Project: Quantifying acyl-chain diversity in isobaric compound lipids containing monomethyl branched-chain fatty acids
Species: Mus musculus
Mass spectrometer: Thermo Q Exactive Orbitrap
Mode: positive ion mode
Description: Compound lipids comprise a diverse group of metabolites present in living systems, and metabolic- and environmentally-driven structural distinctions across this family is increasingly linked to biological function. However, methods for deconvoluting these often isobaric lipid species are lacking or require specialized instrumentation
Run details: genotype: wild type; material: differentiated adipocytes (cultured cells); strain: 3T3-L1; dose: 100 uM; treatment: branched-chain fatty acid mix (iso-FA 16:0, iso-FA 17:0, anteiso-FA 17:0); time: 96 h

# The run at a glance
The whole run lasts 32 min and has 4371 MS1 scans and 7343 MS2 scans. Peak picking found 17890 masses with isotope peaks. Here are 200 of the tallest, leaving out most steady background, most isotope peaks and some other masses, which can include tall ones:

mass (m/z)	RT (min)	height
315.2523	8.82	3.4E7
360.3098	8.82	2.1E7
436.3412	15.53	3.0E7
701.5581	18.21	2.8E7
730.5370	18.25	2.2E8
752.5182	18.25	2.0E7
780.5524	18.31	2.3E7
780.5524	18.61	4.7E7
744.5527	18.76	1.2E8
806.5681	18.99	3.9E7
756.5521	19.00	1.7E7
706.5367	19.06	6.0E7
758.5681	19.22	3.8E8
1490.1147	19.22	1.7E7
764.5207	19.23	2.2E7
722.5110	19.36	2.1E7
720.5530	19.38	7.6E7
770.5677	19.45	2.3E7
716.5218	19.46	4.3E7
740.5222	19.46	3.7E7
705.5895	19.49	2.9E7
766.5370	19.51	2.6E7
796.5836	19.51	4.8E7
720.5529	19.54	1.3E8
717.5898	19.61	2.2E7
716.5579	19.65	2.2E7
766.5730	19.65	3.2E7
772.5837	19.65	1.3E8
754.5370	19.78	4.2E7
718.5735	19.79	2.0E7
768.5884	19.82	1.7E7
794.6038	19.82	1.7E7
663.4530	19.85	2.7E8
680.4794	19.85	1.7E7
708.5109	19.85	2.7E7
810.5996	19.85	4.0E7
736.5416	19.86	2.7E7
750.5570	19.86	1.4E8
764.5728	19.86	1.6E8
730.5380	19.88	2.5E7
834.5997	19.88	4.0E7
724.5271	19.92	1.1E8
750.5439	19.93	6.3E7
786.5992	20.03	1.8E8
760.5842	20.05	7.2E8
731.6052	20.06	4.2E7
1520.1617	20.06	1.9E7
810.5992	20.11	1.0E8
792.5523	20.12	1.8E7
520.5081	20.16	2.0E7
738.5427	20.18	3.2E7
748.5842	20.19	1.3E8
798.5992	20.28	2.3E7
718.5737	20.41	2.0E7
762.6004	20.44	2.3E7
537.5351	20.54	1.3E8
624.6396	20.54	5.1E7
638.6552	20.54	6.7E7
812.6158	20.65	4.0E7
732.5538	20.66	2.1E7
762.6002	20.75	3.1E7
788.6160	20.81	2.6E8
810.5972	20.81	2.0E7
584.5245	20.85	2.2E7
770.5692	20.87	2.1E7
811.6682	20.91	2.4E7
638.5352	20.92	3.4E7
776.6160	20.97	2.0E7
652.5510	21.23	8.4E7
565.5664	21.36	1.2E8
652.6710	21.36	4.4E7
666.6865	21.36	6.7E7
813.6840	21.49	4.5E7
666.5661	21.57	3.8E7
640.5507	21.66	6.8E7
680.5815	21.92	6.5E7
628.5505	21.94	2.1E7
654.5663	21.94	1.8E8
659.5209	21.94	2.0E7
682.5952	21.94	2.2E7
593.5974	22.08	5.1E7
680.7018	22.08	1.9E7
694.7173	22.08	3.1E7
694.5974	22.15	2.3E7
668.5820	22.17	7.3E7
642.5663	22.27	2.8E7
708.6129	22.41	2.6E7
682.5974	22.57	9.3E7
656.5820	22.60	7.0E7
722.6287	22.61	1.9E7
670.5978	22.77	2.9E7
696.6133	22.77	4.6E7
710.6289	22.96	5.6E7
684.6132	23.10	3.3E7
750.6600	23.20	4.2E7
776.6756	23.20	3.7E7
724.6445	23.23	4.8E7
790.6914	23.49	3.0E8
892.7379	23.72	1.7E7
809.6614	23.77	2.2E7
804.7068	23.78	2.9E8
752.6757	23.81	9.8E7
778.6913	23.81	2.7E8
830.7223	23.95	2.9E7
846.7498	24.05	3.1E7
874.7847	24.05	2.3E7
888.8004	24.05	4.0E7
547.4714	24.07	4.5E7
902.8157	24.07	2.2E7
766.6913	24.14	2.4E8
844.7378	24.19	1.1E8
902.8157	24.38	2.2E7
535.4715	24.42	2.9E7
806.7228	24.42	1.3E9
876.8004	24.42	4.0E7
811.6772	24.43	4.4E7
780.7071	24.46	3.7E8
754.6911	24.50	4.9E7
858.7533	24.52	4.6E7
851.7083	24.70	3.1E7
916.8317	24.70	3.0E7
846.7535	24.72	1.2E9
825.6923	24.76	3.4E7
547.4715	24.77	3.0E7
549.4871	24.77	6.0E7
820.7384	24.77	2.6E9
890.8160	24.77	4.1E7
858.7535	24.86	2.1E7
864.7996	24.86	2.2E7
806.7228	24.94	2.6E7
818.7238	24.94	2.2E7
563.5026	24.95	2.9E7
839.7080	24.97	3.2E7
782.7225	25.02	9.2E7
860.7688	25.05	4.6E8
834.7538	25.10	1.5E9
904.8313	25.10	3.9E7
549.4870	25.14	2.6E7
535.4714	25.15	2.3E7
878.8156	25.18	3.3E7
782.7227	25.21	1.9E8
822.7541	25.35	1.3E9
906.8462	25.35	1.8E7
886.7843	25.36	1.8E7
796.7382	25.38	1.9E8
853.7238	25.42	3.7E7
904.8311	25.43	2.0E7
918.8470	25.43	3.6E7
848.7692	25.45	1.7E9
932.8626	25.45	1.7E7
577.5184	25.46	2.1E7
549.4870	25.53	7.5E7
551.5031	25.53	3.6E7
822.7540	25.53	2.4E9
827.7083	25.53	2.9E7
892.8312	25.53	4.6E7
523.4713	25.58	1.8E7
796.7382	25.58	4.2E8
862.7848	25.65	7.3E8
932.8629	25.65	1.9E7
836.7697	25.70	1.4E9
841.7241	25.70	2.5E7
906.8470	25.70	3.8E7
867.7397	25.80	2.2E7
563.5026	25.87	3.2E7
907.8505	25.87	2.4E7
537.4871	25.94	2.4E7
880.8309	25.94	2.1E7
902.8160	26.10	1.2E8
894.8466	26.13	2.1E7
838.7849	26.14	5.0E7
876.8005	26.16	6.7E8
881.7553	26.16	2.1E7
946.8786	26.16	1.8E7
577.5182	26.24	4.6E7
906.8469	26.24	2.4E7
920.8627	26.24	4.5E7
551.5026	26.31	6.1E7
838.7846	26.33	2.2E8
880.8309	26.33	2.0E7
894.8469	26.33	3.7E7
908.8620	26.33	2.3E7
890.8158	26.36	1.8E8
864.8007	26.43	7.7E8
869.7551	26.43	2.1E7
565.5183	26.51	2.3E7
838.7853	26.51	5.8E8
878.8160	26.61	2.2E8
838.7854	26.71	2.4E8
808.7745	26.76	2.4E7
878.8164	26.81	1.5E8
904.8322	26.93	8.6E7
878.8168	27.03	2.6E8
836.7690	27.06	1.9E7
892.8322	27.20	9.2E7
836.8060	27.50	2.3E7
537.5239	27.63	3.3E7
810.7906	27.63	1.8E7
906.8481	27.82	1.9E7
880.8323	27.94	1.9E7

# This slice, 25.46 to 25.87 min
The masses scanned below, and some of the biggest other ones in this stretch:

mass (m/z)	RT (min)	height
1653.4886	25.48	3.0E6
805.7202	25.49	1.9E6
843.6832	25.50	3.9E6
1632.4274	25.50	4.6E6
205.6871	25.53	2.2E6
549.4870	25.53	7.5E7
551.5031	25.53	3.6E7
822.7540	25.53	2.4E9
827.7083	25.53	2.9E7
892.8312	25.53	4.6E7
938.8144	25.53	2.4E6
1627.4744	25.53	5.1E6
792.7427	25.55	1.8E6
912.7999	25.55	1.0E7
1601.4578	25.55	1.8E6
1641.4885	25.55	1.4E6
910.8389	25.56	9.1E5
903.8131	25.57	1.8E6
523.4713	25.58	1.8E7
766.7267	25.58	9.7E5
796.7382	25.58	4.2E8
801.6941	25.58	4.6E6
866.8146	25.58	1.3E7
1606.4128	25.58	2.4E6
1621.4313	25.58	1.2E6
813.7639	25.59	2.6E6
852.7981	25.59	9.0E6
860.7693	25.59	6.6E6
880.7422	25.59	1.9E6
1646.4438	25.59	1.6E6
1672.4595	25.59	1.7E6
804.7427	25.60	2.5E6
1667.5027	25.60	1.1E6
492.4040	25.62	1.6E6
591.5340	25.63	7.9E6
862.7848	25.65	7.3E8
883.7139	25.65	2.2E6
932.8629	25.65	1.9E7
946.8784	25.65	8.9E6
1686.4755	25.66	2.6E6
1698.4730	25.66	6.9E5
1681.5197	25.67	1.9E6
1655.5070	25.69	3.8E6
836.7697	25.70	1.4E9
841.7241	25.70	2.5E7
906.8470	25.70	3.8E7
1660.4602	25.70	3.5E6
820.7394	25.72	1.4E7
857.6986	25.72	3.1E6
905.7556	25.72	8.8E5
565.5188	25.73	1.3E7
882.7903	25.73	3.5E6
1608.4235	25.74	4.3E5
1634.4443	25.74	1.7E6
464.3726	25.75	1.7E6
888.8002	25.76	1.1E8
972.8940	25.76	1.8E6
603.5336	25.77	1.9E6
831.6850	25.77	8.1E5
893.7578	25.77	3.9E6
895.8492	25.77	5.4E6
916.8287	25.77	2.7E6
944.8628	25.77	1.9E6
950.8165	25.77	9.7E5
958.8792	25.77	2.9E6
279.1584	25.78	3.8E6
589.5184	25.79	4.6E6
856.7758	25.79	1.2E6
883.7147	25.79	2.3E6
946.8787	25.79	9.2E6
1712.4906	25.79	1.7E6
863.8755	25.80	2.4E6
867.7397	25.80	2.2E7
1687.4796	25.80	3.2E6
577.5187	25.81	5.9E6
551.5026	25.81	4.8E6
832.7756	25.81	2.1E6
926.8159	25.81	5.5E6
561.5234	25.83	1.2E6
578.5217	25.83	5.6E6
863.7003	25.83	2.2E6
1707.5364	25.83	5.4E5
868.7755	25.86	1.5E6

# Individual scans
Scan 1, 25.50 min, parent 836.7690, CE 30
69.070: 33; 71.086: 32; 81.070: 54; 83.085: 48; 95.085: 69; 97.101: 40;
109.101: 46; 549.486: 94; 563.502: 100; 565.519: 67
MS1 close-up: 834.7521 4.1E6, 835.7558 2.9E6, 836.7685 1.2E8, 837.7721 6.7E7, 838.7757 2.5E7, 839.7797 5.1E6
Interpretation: Lipid: TG 49:1 (C52H98O6, [M+NH4]+).

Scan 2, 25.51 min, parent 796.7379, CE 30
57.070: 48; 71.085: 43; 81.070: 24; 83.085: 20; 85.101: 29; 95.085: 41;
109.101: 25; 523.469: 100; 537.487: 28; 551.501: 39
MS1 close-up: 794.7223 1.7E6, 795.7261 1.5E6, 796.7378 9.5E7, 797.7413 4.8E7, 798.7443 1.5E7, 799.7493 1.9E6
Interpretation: [M+NH4]+ of TG 46:0, C49H94O6 (rule-based lipid annotation).

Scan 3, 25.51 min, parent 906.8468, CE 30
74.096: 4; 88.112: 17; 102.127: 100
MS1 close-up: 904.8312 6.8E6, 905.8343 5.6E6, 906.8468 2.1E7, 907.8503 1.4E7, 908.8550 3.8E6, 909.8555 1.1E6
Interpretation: Ion formula probably C57H112NO6+. Confidence 0.83. Class: Glycerolipids.

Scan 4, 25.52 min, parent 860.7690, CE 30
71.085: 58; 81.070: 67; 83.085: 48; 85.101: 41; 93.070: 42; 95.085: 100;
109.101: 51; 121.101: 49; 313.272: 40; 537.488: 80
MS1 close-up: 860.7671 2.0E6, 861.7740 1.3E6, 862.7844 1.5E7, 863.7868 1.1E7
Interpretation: triacylglycerol; TG 51:3; C54H98O6; [M+NH4]+.

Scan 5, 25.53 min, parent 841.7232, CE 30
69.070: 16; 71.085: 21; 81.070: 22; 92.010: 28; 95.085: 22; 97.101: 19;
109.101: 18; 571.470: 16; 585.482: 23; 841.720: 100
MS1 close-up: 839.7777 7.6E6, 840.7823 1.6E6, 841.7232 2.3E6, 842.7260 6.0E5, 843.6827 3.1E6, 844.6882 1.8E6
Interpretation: Elutes with scan 1, and together they fit one molecule, C52H98O6, as [M+NH4]+ there and [M+Na]+ here. That would make the ion C52H98NaO6+.

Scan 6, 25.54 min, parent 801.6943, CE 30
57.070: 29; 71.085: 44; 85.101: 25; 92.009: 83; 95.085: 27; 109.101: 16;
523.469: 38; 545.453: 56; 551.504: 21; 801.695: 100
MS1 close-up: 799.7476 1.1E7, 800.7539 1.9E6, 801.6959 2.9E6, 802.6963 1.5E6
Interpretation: Appears at about the same time as scan 2, and the two masses fit one molecule, C49H94O6, as [M+NH4]+ there and [M+Na]+ here. The ion is then C49H94NaO6+.

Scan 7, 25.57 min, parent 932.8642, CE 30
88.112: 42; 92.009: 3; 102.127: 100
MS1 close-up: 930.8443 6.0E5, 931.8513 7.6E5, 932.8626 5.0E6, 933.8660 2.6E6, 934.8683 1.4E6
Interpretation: Ion formula probably C59H114NO6+. A better scan would help confirm this. Confidence 0.80.

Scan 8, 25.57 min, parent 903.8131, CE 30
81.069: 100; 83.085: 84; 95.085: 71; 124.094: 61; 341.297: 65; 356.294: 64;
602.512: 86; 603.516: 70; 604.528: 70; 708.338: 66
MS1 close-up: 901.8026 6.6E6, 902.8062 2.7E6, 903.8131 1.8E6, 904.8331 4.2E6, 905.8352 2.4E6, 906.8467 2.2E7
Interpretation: Ion formula probably C56H107N2O6+. Another ion of the same compound would help confirm this. Confidence 0.60.

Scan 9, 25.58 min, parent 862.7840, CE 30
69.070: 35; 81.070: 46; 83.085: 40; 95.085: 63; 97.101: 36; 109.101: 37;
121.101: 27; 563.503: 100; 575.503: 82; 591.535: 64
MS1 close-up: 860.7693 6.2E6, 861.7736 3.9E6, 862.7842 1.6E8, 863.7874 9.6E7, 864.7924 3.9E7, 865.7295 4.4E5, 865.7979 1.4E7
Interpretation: Level 3: TG 51:2 | C54H100O6 | [M+NH4]+.

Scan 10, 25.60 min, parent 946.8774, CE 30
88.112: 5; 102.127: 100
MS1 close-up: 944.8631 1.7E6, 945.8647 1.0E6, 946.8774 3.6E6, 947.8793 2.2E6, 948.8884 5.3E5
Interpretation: Ion formula probably C60H116NO6+. Confidence 0.83.

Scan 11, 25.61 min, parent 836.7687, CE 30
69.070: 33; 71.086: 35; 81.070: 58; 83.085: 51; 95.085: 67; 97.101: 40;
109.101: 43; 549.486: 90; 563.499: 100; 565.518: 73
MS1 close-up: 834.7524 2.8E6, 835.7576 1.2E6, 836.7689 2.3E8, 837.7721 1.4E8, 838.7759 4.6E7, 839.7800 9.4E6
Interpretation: [M+NH4]+ of TG 49:1, C52H98O6 (rule-based lipid annotation). Sum composition; the individual chains are not resolved.

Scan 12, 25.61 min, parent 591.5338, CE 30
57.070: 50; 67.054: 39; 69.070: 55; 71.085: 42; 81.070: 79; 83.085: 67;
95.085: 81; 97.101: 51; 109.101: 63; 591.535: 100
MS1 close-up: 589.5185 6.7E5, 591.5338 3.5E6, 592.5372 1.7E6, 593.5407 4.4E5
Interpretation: Elutes with scan 9, which has this ion among its fragments, so it may be a piece formed before the scan. From this scan alone: Ion formula C38H71O4+; adduct and structure open. Confidence 1.00.

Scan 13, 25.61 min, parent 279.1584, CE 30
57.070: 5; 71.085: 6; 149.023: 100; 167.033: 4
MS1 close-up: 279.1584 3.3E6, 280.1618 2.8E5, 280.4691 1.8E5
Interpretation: Tentatively MEHP, CCCCC(CC)COC(=O)c1ccccc1C(=O)O (C16H22O4, [M+H]+). Confidence 0.66. Class: Benzene and substituted derivatives.
Ranked candidates for C16H22O4 [M+H]+: MEHP, CCCCC(CC)COC(=O)c1ccccc1C(=O)O (0.66); Octyl hydrogen phthalate, CCCCCCCCOC(=O)c1ccccc1C(=O)O (0.04); not listed (0.30)

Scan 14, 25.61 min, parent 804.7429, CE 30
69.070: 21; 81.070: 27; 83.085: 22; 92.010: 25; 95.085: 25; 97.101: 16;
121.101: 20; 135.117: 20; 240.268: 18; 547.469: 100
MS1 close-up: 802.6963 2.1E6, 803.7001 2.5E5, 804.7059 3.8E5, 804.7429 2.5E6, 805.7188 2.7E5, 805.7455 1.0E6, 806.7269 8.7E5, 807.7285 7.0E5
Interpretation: Ion formula probably C51H98NO5+.

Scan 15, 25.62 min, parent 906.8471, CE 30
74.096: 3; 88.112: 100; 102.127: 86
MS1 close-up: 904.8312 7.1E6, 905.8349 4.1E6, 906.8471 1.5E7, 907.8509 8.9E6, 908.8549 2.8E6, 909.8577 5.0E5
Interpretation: Ion formula probably C57H112NO6+. Confidence 0.83. Class: Glycerolipids.

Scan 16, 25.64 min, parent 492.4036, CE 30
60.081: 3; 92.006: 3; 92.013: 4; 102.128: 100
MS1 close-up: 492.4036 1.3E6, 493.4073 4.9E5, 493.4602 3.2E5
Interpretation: Ion formula probably C30H54NO4+. Confidence 0.81.

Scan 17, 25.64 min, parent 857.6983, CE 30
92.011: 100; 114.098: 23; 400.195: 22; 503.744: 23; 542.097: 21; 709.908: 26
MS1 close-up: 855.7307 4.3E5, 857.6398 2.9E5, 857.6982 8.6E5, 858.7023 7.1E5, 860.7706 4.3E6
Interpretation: Comes out with scan 1, and the two masses fit one molecule, C52H98O6, as [M+NH4]+ there and [M+K]+ here. So this ion is probably C52H98KO6+.

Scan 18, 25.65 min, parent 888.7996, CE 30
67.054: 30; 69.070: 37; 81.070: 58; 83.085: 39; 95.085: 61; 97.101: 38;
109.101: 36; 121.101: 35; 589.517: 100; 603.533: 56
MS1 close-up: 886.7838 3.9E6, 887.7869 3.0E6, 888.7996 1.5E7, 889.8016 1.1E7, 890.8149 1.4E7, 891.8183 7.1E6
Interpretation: Lipid: TG 53:3 (C56H102O6, [M+NH4]+).

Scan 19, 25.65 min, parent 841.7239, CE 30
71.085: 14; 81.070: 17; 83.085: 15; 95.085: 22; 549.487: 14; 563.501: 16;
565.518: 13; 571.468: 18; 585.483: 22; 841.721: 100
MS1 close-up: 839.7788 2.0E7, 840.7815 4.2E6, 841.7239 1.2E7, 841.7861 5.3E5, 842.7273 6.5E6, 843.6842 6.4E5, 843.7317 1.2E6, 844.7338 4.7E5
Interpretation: Elutes with scan 1, and the two masses fit one molecule, C52H98O6, as [M+NH4]+ there and [M+Na]+ here. That would make the ion C52H98NaO6+.

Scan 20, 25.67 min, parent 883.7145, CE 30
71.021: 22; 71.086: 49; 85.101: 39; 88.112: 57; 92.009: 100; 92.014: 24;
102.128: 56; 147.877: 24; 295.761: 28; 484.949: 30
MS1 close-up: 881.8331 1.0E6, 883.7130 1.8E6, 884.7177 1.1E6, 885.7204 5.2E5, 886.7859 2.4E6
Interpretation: Comes out with scan 9, and together they fit one molecule, C54H100O6, as [M+NH4]+ there and [M+K]+ here. That would make the ion C54H100KO6+.

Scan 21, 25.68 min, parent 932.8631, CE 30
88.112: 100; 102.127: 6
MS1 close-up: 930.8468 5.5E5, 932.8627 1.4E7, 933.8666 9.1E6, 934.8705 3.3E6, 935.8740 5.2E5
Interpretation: Ion formula probably C59H114NO6+. Confidence 0.83.

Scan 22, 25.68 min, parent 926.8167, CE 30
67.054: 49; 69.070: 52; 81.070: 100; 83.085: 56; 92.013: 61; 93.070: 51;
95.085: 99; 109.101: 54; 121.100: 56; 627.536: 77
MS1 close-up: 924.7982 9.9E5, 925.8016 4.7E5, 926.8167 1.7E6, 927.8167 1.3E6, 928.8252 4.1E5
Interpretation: Ion formula C59H108NO6+; adduct and structure open. A better scan would help confirm this. Confidence 0.98.

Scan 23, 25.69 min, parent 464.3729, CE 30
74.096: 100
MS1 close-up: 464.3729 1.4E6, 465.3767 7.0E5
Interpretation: Ion formula probably C28H50NO4+. Confidence 0.75. Class: Steroids and steroid derivatives.

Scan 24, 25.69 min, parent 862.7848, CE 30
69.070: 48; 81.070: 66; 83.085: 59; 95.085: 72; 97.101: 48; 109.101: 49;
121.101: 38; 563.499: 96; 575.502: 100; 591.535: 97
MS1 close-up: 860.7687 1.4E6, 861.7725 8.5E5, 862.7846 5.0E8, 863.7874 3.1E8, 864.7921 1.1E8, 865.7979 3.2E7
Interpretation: Lipid: TG 51:2 (C54H100O6, [M+NH4]+).

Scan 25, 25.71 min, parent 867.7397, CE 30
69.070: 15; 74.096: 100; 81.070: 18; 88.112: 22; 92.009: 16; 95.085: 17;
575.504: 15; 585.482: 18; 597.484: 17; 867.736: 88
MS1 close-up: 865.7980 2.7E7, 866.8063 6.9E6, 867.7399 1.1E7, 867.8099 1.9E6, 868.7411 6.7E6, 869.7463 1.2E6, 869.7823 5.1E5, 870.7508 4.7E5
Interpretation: Ion formula C54H100NaO6+; adduct and structure open. Another ion of the same compound would help confirm this.

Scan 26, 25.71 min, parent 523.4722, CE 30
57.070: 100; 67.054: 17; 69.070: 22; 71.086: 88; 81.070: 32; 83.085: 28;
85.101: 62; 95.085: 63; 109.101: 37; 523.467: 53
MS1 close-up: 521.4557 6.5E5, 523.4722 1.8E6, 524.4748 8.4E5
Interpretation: Precursor ion composition C33H63O4+; no structure assigned.

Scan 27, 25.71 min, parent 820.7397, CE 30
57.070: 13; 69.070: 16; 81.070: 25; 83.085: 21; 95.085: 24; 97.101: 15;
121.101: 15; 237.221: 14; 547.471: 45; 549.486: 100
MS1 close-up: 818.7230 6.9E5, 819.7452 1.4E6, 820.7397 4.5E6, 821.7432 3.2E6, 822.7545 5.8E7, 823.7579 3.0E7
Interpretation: Level 3: TG 48:2 | C51H94O6 | [M+NH4]+.

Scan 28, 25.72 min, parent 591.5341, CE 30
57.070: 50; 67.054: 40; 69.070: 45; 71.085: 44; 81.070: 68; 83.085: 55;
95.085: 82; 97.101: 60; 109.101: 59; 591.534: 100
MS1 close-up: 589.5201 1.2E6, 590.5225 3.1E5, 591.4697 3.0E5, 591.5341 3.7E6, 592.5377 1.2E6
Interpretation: Elutes with scan 9, which has this ion among its fragments, so it may be a piece formed before the scan. Without that clue: Ion formula C38H71O4+; adduct and structure open. Confidence 1.00.

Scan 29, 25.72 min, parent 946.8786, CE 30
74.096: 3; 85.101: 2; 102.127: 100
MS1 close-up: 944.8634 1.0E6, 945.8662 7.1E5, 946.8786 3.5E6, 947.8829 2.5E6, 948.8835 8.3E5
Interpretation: Ion formula probably C60H116NO6+. Confidence 0.83.

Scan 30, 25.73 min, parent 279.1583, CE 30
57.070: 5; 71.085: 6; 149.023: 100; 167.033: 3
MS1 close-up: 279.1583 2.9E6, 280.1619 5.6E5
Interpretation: Tentatively MEHP, CCCCC(CC)COC(=O)c1ccccc1C(=O)O (C16H22O4, [M+H]+). Confidence 0.66.
Ranked candidates for C16H22O4 [M+H]+: MEHP, CCCCC(CC)COC(=O)c1ccccc1C(=O)O (0.66); Octyl hydrogen phthalate, CCCCCCCCOC(=O)c1ccccc1C(=O)O (0.04); not listed (0.30)

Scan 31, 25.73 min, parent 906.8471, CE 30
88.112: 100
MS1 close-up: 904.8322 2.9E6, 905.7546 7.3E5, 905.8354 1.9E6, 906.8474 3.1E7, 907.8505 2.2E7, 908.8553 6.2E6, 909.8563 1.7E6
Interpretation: Ion formula probably C57H112NO6+. Confidence 0.83.

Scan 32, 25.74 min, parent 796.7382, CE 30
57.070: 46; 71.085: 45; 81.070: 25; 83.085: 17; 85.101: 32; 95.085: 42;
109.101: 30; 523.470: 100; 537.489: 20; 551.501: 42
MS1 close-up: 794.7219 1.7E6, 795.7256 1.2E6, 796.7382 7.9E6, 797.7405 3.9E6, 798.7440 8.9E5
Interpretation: [M+NH4]+ of TG 46:0, C49H94O6 (rule-based lipid annotation).

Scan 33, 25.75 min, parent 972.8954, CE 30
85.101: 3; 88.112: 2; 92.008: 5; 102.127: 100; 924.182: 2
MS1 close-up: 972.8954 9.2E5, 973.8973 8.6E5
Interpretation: Ion formula probably C62H118NO6+. Confidence 0.83.

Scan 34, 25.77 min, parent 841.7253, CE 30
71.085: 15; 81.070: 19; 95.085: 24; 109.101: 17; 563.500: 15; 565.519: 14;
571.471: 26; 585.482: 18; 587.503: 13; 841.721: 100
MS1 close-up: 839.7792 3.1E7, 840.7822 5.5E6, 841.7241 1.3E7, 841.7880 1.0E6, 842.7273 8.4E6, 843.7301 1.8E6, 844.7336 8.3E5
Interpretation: This mass peaks at the same time as that of scan 1, and the two masses fit one molecule, C52H98O6, as [M+NH4]+ there and [M+Na]+ here. The ion is then C52H98NaO6+.

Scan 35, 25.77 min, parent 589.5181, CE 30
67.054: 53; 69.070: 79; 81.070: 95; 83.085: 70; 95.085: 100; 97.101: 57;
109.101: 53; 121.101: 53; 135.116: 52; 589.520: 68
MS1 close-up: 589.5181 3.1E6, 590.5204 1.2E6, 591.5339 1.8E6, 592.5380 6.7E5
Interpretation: Comes out with scan 18, which has this ion among its fragments, so it may be a piece broken off in the ion source. From this scan alone: Ion formula C38H69O4+; adduct and structure open. Confidence 0.99.

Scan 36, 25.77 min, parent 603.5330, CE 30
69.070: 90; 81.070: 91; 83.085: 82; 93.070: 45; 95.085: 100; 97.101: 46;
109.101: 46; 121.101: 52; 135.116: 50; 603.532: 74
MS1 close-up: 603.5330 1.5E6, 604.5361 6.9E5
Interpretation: Ion C39H71O4+, likely [M+H-H2O]+ of C39H72O5; structure open. Confidence 0.94.

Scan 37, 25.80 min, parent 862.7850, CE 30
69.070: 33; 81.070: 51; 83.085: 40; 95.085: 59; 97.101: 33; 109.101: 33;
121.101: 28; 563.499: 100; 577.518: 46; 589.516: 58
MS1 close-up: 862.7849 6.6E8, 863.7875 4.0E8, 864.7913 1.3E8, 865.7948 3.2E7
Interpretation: Lipid: TG 51:2 (C54H100O6, [M+NH4]+).

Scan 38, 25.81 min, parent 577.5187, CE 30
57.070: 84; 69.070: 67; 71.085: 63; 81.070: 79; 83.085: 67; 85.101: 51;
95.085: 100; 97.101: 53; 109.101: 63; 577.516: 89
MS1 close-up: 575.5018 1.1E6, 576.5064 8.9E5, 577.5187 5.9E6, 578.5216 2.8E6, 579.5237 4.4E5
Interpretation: Ion formula C37H69O4+; adduct and structure open. Confidence 1.00.

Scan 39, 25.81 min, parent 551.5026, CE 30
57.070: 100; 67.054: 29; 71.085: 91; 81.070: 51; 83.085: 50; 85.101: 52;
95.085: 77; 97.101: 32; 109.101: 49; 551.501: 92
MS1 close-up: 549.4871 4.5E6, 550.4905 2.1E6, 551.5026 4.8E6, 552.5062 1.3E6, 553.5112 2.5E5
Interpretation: Ion formula C35H67O4+; adduct and structure open. Confidence 1.00.

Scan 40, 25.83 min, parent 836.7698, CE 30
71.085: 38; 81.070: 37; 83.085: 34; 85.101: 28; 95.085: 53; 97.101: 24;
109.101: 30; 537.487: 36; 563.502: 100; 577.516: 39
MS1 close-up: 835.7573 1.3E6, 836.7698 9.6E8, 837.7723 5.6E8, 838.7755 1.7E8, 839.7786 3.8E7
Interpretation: Lipid: TG 49:1 (C52H98O6, [M+NH4]+). Only the total of carbons and double bonds is known.

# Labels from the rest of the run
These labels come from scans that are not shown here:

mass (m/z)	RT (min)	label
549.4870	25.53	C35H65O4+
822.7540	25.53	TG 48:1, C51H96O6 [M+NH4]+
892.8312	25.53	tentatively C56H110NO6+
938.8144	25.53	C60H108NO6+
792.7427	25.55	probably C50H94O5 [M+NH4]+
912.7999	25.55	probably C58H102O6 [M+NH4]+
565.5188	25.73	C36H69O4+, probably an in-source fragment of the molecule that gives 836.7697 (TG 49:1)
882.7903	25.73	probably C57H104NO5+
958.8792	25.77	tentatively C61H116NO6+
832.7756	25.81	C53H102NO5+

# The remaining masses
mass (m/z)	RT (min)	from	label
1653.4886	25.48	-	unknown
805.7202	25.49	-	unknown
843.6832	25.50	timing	probably [M+K]+ of the molecule that gives 822.7540 (TG 48:1)
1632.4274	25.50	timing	probably [2M+Na]+ of the molecule that gives 822.7540 (TG 48:1)
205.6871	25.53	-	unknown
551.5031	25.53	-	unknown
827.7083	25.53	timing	probably [M+Na]+ of the molecule that gives 822.7540 (TG 48:1)
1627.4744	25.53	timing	probably [2M+NH4]+ of the molecule that gives 822.7540 (TG 48:1)
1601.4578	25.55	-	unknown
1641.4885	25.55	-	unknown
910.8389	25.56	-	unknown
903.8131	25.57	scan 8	tentatively C56H107N2O6+
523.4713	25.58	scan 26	C33H63O4+
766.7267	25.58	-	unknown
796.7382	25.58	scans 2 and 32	TG 46:0, C49H94O6 [M+NH4]+
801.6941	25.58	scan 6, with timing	probably [M+Na]+ of the molecule that gives 796.7382 (TG 46:0)
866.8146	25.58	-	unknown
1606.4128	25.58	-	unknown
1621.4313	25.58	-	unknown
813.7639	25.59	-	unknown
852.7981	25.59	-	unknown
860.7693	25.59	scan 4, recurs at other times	TG 51:3, C54H98O6 [M+NH4]+ (perhaps background, or a peak's tail)
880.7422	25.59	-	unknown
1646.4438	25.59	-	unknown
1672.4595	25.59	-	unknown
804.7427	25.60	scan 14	tentatively C51H98NO5+
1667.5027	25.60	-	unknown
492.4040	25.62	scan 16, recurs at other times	tentatively C30H54NO4+ (perhaps background, or a peak's tail)
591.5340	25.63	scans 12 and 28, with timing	C38H71O4+, probably an in-source fragment of the molecule that gives 862.7848 (TG 51:2)
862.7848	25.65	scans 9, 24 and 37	TG 51:2, C54H100O6 [M+NH4]+
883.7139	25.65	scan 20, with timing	probably [M+K]+ of the molecule that gives 862.7848 (TG 51:2)
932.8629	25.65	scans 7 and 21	tentatively C59H114NO6+
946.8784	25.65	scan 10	tentatively C60H116NO6+
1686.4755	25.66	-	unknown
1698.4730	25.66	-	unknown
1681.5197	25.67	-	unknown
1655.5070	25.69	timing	probably [2M+NH4]+ of the molecule that gives 836.7697 (TG 49:1)
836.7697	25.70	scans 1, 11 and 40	TG 49:1, C52H98O6 [M+NH4]+
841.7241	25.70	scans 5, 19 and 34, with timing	probably [M+Na]+ of the molecule that gives 836.7697 (TG 49:1)
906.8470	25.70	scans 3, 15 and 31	tentatively C57H112NO6+
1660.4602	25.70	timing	probably [2M+Na]+ of the molecule that gives 836.7697 (TG 49:1)
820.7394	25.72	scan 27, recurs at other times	TG 48:2, C51H94O6 [M+NH4]+ (perhaps background, or a peak's tail)
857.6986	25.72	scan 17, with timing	probably [M+K]+ of the molecule that gives 836.7697 (TG 49:1)
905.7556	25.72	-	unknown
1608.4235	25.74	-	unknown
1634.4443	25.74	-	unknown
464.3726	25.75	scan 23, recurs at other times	tentatively C28H50NO4+ (perhaps background, or a peak's tail)
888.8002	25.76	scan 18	TG 53:3, C56H102O6 [M+NH4]+
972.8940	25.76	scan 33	tentatively C62H118NO6+
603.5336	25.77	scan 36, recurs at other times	probably C39H72O5 [M+H-H2O]+ (perhaps background, or a peak's tail)
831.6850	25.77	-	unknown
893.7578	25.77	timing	probably [M+Na]+ of the molecule that gives 888.8002 (TG 53:3)
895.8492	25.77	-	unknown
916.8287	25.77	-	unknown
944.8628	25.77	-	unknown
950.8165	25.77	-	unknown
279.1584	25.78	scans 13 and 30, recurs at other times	tentatively MEHP, C16H22O4 [M+H]+, usually a lab contaminant (perhaps background, or a peak's tail)
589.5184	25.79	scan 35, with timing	C38H69O4+, probably an in-source fragment of the molecule that gives 888.8002 (TG 53:3)
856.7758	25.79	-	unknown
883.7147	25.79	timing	probably [M+K]+ of the molecule that gives 867.7397 (C54H100O6)
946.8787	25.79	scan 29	tentatively C60H116NO6+
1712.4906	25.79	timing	probably [2M+Na]+ of the molecule that gives 867.7397 (C54H100O6)
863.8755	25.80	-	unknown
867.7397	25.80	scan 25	probably C54H100NaO6+, which with 883.7147, 1712.4906 and 1707.5364 fits [M+Na]+ of C54H100O6
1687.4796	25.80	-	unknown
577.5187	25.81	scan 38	C37H69O4+
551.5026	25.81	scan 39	C35H67O4+
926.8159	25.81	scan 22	probably C59H108NO6+
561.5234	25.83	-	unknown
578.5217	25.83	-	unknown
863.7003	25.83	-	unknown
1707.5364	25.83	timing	probably [2M+NH4]+ of the molecule that gives 867.7397 (C54H100O6)
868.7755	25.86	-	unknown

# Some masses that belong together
- At 25.53 min, 5 masses probably come from one molecule, TG 48:1 (C51H96O6): 822.7540 [M+NH4]+, 827.7083 [M+Na]+, 843.6832 [M+K]+, 1632.4274 [2M+Na]+ and 1627.4744 [2M+NH4]+.
- At 25.58 min, 2 masses probably come from one molecule, TG 46:0 (C49H94O6): 796.7382 [M+NH4]+ and 801.6941 [M+Na]+.
- At 25.65 min, 3 masses probably come from one molecule, TG 51:2 (C54H100O6): 862.7848 [M+NH4]+, 883.7139 [M+K]+ and 591.5340 fragment.
- At 25.70 min, 6 masses probably come from one molecule, TG 49:1 (C52H98O6): 836.7697 [M+NH4]+, 841.7241 [M+Na]+, 857.6986 [M+K]+, 1660.4602 [2M+Na]+, 1655.5070 [2M+NH4]+ and 565.5188 fragment.
- At 25.76 min, 3 masses probably come from one molecule, TG 53:3 (C56H102O6): 888.8002 [M+NH4]+, 893.7578 [M+Na]+ and 589.5184 fragment.
- At 25.80 min, 4 masses probably come from one molecule, C54H100O6: 867.7397 [M+Na]+, 883.7147 [M+K]+, 1712.4906 [2M+Na]+ and 1707.5364 [2M+NH4]+.